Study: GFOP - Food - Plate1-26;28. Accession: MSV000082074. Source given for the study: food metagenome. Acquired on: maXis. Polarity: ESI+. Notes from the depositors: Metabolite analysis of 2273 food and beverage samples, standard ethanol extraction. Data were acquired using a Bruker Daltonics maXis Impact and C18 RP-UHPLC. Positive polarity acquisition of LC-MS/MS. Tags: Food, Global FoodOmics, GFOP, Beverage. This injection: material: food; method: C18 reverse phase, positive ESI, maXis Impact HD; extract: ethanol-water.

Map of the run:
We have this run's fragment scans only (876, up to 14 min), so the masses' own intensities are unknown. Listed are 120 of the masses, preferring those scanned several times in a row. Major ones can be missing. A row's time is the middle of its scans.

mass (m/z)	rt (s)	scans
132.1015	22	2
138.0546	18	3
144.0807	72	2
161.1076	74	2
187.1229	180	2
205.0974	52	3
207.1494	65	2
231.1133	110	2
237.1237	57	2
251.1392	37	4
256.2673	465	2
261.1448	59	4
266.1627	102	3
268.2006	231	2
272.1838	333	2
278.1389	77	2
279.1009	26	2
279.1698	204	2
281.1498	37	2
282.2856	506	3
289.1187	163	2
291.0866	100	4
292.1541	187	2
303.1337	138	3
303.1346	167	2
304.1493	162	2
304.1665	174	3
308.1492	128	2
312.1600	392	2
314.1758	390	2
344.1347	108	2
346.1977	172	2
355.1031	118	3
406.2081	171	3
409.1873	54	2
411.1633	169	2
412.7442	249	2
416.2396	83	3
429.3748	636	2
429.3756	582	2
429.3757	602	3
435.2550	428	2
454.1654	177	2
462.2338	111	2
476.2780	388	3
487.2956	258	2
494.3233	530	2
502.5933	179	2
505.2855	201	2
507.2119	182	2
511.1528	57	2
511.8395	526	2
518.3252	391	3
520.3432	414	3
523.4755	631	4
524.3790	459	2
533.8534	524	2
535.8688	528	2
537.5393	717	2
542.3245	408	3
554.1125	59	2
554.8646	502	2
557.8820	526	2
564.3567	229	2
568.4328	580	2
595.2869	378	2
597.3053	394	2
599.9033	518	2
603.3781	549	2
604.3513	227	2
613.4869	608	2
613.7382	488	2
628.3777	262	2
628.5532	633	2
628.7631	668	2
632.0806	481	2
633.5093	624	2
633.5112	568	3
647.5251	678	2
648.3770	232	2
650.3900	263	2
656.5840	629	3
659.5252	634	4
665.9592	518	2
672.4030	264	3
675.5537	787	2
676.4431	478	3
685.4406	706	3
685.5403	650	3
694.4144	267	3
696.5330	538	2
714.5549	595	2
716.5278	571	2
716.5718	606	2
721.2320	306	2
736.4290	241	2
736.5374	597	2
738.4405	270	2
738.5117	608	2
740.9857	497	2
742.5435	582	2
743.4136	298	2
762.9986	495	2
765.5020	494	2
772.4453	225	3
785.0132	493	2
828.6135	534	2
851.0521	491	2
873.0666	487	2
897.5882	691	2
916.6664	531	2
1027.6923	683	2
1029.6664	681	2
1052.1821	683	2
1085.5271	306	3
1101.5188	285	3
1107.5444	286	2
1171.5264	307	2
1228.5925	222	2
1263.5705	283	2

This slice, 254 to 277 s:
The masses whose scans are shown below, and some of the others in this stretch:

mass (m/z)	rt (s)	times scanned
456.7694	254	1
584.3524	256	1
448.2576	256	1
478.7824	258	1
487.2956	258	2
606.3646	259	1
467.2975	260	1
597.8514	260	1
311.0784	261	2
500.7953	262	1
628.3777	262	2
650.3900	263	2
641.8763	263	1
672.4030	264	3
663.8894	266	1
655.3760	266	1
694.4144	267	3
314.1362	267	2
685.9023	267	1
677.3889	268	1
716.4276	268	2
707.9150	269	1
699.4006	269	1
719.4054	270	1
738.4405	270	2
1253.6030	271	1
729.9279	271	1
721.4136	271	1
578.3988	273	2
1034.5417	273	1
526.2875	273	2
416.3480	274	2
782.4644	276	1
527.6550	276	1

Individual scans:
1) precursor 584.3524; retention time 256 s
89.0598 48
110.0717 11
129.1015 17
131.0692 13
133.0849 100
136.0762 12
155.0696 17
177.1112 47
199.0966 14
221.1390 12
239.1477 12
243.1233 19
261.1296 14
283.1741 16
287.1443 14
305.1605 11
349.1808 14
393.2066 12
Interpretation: Fragments with one fitting formula: 89.0598 C4H9O2+. No formula scored well. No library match.

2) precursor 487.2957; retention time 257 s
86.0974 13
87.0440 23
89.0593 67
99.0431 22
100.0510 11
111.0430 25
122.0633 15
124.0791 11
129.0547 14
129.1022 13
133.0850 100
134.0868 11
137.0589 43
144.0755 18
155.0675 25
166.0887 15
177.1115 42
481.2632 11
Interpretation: Fragments with one fitting formula: 89.0593 C4H9O2+, 87.0440 C4H7O2+, 86.0974 C5H12N+. No formula scored well. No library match.

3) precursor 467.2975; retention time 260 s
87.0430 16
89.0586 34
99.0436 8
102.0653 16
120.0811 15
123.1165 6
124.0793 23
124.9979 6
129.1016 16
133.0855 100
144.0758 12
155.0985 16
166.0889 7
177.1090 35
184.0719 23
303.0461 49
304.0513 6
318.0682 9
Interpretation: Fragments with one fitting formula: 120.0811 C8H10N+, 89.0586 C4H9O2+, 87.0430 C4H7O2+. No formula scored well. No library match.

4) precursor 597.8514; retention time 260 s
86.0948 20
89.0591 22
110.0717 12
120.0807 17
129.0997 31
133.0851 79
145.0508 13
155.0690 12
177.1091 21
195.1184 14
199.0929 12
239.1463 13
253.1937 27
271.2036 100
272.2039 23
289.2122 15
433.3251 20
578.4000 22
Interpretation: Fragments with one fitting formula: 89.0591 C4H9O2+, 86.0948 C5H12N+. No formula scored well. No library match.

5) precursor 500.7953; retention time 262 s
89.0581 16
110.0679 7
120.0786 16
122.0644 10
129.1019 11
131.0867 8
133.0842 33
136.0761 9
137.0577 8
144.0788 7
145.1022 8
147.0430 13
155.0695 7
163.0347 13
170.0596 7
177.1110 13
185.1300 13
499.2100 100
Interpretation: Fragments with one fitting formula: 89.0581 C4H9O2+. No formula scored well. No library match.

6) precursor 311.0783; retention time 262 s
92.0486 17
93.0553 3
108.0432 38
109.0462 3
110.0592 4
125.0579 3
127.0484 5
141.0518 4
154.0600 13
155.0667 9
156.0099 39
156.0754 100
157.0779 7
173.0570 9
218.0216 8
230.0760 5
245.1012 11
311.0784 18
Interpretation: [M+H]+ of C12H14N4O4S, probably Sulfadimethoxine, COc1cc(NS(=O)(=O)c2ccc(N)cc2)nc(OC)n1.
Annotated peaks:
92.0486 C6H6N+ (piece *c1ccc(N)cc1)
108.0432 C6H6NO+
127.0484 C5H7N2O2+ (C7H8N2O2S lost)
154.0600 C6H8N3O2+ (piece *Nc1cc(OC)nc(OC)n1)
156.0754 C6H10N3O2+ (piece *Nc1cc(OC)nc(OC)n1)
173.0570 C6H9N2O4+ (C6H6N2S lost)
245.1012 C12H13N4O2+ (H2O2S lost)
311.0784 C12H15N4O4S+ precursor
Chance of each structure for C12H14N4O4S [M+H]+:
Sulfadimethoxine, COc1cc(NS(=O)(=O)c2ccc(N)cc2)nc(OC)n1: 79%
sulphamoprine, COc1cc(OC)nc(NS(=O)(=O)c2ccc(N)cc2)n1: 9%
Sulfadoxine, COc1ncnc(NS(=O)(=O)c2ccc(N)cc2)c1OC: 5%
not listed: 7%

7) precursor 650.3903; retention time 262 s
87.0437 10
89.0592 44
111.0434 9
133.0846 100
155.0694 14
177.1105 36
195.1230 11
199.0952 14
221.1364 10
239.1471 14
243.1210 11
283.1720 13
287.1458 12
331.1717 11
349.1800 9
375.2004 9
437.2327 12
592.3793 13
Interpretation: Tentative composition C35H56NO10+. A better scan would help confirm this.
Annotated peaks:
87.0437 C4H7O2+
111.0434 C6H7O2+
155.0694 C8H11O3+
195.1230 C8H19O5+
199.0952 C10H15O4+
239.1471 C10H23O6+
243.1210 C12H19O5+
349.1800 C23H25O3+
375.2004 C18H31O8+
437.2327 C20H37O10+
592.3793 C33H54NO8+ (C2H2O2 lost)

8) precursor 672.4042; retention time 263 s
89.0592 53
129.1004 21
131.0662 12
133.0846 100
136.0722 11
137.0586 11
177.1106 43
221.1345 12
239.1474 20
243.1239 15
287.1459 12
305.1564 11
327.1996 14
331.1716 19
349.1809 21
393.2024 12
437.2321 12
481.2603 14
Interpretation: Fragments with one fitting formula: 89.0592 C4H9O2+. No formula scored well. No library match.

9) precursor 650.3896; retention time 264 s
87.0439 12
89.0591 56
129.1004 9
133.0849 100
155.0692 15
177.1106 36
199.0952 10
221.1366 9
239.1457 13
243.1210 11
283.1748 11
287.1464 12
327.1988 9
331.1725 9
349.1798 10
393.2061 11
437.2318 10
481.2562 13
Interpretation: Tentative composition C35H56NO10+. A better scan would help confirm this.
Annotated peaks:
87.0439 C4H7O2+
155.0692 C8H11O3+
199.0952 C10H15O4+
239.1457 C10H23O6+
243.1210 C12H19O5+
283.1748 C12H27O7+
287.1464 C14H23O6+
349.1798 C23H25O3+

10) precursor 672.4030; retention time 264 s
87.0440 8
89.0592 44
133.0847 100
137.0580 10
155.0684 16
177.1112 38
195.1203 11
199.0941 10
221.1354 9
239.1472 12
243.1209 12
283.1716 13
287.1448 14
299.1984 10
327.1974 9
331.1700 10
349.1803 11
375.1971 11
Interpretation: Fragments with one fitting formula: 89.0592 C4H9O2+, 87.0440 C4H7O2+. No formula scored well. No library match.

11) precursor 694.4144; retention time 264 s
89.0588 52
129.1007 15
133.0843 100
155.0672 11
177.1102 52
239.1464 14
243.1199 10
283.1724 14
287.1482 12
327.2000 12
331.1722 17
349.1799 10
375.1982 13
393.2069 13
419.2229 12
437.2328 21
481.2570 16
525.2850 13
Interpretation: Fragments with one fitting formula: 89.0588 C4H9O2+. No formula scored well. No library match.

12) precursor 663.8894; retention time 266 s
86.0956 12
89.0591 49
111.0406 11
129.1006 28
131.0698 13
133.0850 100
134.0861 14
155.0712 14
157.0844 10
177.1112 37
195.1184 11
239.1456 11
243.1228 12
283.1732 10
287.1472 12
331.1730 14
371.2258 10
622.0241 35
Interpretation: Fragments with one fitting formula: 89.0591 C4H9O2+, 86.0956 C5H12N+. No formula scored well. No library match.

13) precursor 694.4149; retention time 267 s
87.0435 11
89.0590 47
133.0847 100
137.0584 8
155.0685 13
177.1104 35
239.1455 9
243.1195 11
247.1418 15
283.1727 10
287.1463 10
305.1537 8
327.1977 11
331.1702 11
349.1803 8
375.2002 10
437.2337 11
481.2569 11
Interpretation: Fragments with one fitting formula: 89.0590 C4H9O2+, 87.0435 C4H7O2+. No formula scored well. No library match.

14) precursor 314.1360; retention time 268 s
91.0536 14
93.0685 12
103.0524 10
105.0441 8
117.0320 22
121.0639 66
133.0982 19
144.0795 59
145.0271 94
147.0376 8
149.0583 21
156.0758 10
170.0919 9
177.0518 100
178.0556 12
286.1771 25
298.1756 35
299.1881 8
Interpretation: Composition C18H20NO4+; not identified further. A better scan would help confirm this.
Annotated peaks:
91.0536 C7H7+
93.0685 C7H9+
103.0524 C8H7+
117.0320 C8H5O+ (C10H15NO3 lost)
121.0639 C8H9O+ (C10H11NO3 lost)
144.0795 C10H10N+ (C8H10O4 lost)
145.0271 C9H5O2+ (C9H15NO2 lost)
149.0583 C9H9O2+ (C9H11NO2 lost)

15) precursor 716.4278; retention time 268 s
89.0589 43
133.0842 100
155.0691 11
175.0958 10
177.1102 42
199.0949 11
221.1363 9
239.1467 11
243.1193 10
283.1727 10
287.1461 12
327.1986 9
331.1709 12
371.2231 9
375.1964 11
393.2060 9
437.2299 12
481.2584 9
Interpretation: Fragments with one fitting formula: 89.0589 C4H9O2+. No formula scored well. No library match.

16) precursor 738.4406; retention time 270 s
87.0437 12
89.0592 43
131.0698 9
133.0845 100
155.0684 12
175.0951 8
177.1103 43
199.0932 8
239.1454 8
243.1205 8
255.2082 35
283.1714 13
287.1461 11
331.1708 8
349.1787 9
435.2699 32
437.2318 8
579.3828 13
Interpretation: Fragments with one fitting formula: 89.0592 C4H9O2+, 87.0437 C4H7O2+. No formula scored well. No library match.

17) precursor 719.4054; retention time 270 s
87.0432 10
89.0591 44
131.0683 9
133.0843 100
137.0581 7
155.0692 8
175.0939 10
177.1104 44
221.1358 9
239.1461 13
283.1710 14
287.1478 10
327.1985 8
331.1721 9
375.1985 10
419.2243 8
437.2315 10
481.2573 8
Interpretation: Fragments with one fitting formula: 89.0591 C4H9O2+, 87.0432 C4H7O2+. No formula scored well. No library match.

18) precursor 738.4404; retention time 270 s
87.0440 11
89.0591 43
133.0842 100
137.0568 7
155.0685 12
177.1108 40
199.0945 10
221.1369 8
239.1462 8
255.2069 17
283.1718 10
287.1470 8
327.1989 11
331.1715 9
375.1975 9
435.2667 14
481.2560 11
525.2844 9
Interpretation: Fragments with one fitting formula: 89.0591 C4H9O2+, 87.0440 C4H7O2+. No formula scored well. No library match.

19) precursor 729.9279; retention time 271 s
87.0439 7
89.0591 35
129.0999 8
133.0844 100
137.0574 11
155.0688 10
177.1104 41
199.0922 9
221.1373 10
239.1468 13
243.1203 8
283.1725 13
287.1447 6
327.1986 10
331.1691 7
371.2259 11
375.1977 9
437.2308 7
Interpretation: Fragments with one fitting formula: 89.0591 C4H9O2+, 87.0439 C4H7O2+. No formula scored well. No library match.

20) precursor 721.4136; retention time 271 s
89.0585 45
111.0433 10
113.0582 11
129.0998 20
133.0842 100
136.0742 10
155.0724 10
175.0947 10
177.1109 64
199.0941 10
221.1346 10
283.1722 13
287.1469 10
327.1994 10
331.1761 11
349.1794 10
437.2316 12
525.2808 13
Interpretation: Fragments with one fitting formula: 89.0585 C4H9O2+. No formula scored well. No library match.

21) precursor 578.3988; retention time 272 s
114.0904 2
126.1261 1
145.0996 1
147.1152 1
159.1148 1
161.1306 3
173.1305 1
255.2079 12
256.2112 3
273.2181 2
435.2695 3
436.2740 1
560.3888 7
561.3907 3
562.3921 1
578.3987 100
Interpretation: Likely CC1CCC2(NC1)OC1CC3C4CCC5CC(OC6OC(CO)C(O)C(O)C6O)CCC5(C)C4CCC3(C)C1C2C or a close isomer (C33H55NO7, [M+H]+).
Annotated peaks:
114.0904 C6H12NO+
126.1261 C8H16N+
145.0996 C11H13+
147.1152 C11H15+
159.1148 C12H15+
161.1306 C12H17+
173.1305 C13H17+
255.2079 C19H27+
273.2181 C19H29O+
435.2695 C25H39O6+ (C8H17NO lost)
560.3888 C33H54NO6+ (H2O lost)
578.3987 C33H56NO7+ precursor

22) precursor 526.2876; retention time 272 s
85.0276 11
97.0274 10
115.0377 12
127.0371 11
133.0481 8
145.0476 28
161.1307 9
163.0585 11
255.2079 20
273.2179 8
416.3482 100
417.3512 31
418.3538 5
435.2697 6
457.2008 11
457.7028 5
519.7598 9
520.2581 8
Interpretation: Tentative composition C29H40N3O6+. A better scan would help confirm this. Some main peaks are unassigned, so the spectrum may be mixed.

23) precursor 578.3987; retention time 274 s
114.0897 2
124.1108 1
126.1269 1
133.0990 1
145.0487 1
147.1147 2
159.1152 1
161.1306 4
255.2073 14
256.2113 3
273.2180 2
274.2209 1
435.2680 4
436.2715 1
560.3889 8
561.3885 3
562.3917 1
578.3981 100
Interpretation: Likely CC1CCC2(NC1)OC1CC3C4CCC5CC(OC6OC(CO)C(O)C(O)C6O)CCC5(C)C4CCC3(C)C1C2C or a close isomer (C33H55NO7, [M+H]+).
Annotated peaks:
114.0897 C6H12NO+
124.1108 C8H14N+
126.1269 C8H16N+
145.0487 C6H9O4+
147.1147 C11H15+
159.1152 C12H15+
161.1306 C12H17+
255.2073 C19H27+
273.2180 C19H29O+
560.3889 C33H54NO6+ (H2O lost)
578.3981 C33H56NO7+ precursor

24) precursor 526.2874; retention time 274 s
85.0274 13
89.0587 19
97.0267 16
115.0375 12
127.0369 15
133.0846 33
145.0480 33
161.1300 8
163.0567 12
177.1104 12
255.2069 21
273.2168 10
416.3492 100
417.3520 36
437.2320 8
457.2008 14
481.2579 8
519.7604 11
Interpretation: Tentative composition C29H40N3O6+. A better scan would help confirm this.
Annotated peaks:
85.0274 C4H5O2+
161.1300 C7H17N2O2+
255.2069 C14H27N2O2+
273.2168 C14H29N2O3+
437.2320 C27H33O5+ (C2H7N3O lost)
Chance of each structure for C29H39N3O6 [M+H]+:
COc1ccc(C=CC(=O)NCCCCNCCCNC(=O)C=Cc2ccc(OC)c(OC)c2)cc1OC (in silico): 10%
not listed: 90%

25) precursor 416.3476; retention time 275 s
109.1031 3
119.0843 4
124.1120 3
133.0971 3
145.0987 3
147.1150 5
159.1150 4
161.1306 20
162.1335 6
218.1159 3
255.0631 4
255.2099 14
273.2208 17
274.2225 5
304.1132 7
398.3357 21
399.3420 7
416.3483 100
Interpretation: Composition C27H46NO2+; not identified further. Possibly formed in the source.
Annotated peaks:
119.0843 C9H11+
124.1120 C8H14N+
147.1150 C11H15+
159.1150 C12H15+
161.1306 C12H17+
218.1159 C13H16NO2+ (C14H30 lost)
255.2099 C19H27+ (C8H19NO2 lost)
273.2208 C19H29O+ (C8H17NO lost)
416.3483 C27H46NO2+ precursor

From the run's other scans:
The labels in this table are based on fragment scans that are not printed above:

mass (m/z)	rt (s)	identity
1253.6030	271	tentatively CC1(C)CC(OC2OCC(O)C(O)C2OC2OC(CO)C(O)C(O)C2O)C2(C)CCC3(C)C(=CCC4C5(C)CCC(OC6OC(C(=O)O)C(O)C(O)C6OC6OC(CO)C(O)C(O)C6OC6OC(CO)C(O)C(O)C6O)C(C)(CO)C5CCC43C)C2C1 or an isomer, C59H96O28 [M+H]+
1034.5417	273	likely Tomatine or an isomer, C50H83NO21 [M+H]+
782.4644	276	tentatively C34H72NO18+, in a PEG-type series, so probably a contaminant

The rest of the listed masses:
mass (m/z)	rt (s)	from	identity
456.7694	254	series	probably an ethoxylated polymer, in a series with steps of C2H4O
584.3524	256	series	probably an ethoxylated polymer, in a series with steps of C2H4O
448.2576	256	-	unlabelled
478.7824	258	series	probably an ethoxylated polymer, in a series with steps of C2H4O
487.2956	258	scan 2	unlabelled
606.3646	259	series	probably an ethoxylated polymer, in a series with steps of C2H4O
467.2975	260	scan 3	unlabelled
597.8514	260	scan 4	unlabelled
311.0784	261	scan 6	likely Sulfadimethoxine, C12H14N4O4S [M+H]+, often an added standard
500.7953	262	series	probably an ethoxylated polymer, in a series with steps of C2H4O
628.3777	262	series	probably an ethoxylated polymer, in a series with steps of C2H4O
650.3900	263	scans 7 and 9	tentatively C35H56NO10+, in a PEG-type series, so probably a contaminant
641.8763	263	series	probably an ethoxylated polymer, in a series with steps of C2H4O
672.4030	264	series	probably an ethoxylated polymer, in a series with steps of C2H4O
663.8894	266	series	probably an ethoxylated polymer, in a series with steps of C2H4O
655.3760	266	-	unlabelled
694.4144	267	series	probably an ethoxylated polymer, in a series with steps of C2H4O
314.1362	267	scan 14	probably C18H20NO4+
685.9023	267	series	probably an ethoxylated polymer, in a series with steps of C2H4O
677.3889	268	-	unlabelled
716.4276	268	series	probably an ethoxylated polymer, in a series with steps of C2H4O
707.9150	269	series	probably an ethoxylated polymer, in a series with steps of C2H4O
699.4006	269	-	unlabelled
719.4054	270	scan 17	unlabelled
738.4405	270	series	probably an ethoxylated polymer, in a series with steps of C2H4O
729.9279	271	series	probably an ethoxylated polymer, in a series with steps of C2H4O
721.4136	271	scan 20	unlabelled
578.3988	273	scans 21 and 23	likely CC1CCC2(NC1)OC1CC3C4CCC5CC(OC6OC(CO)C(O)C(O)C6O)CCC5(C)C4CCC3(C)C1C2C or an isomer, C33H55NO7 [M+H]+
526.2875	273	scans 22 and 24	tentatively C29H40N3O6+ (the spectrum may be mixed)
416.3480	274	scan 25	C27H46NO2+
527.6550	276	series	probably an ethoxylated polymer, in a series with steps of C2H4O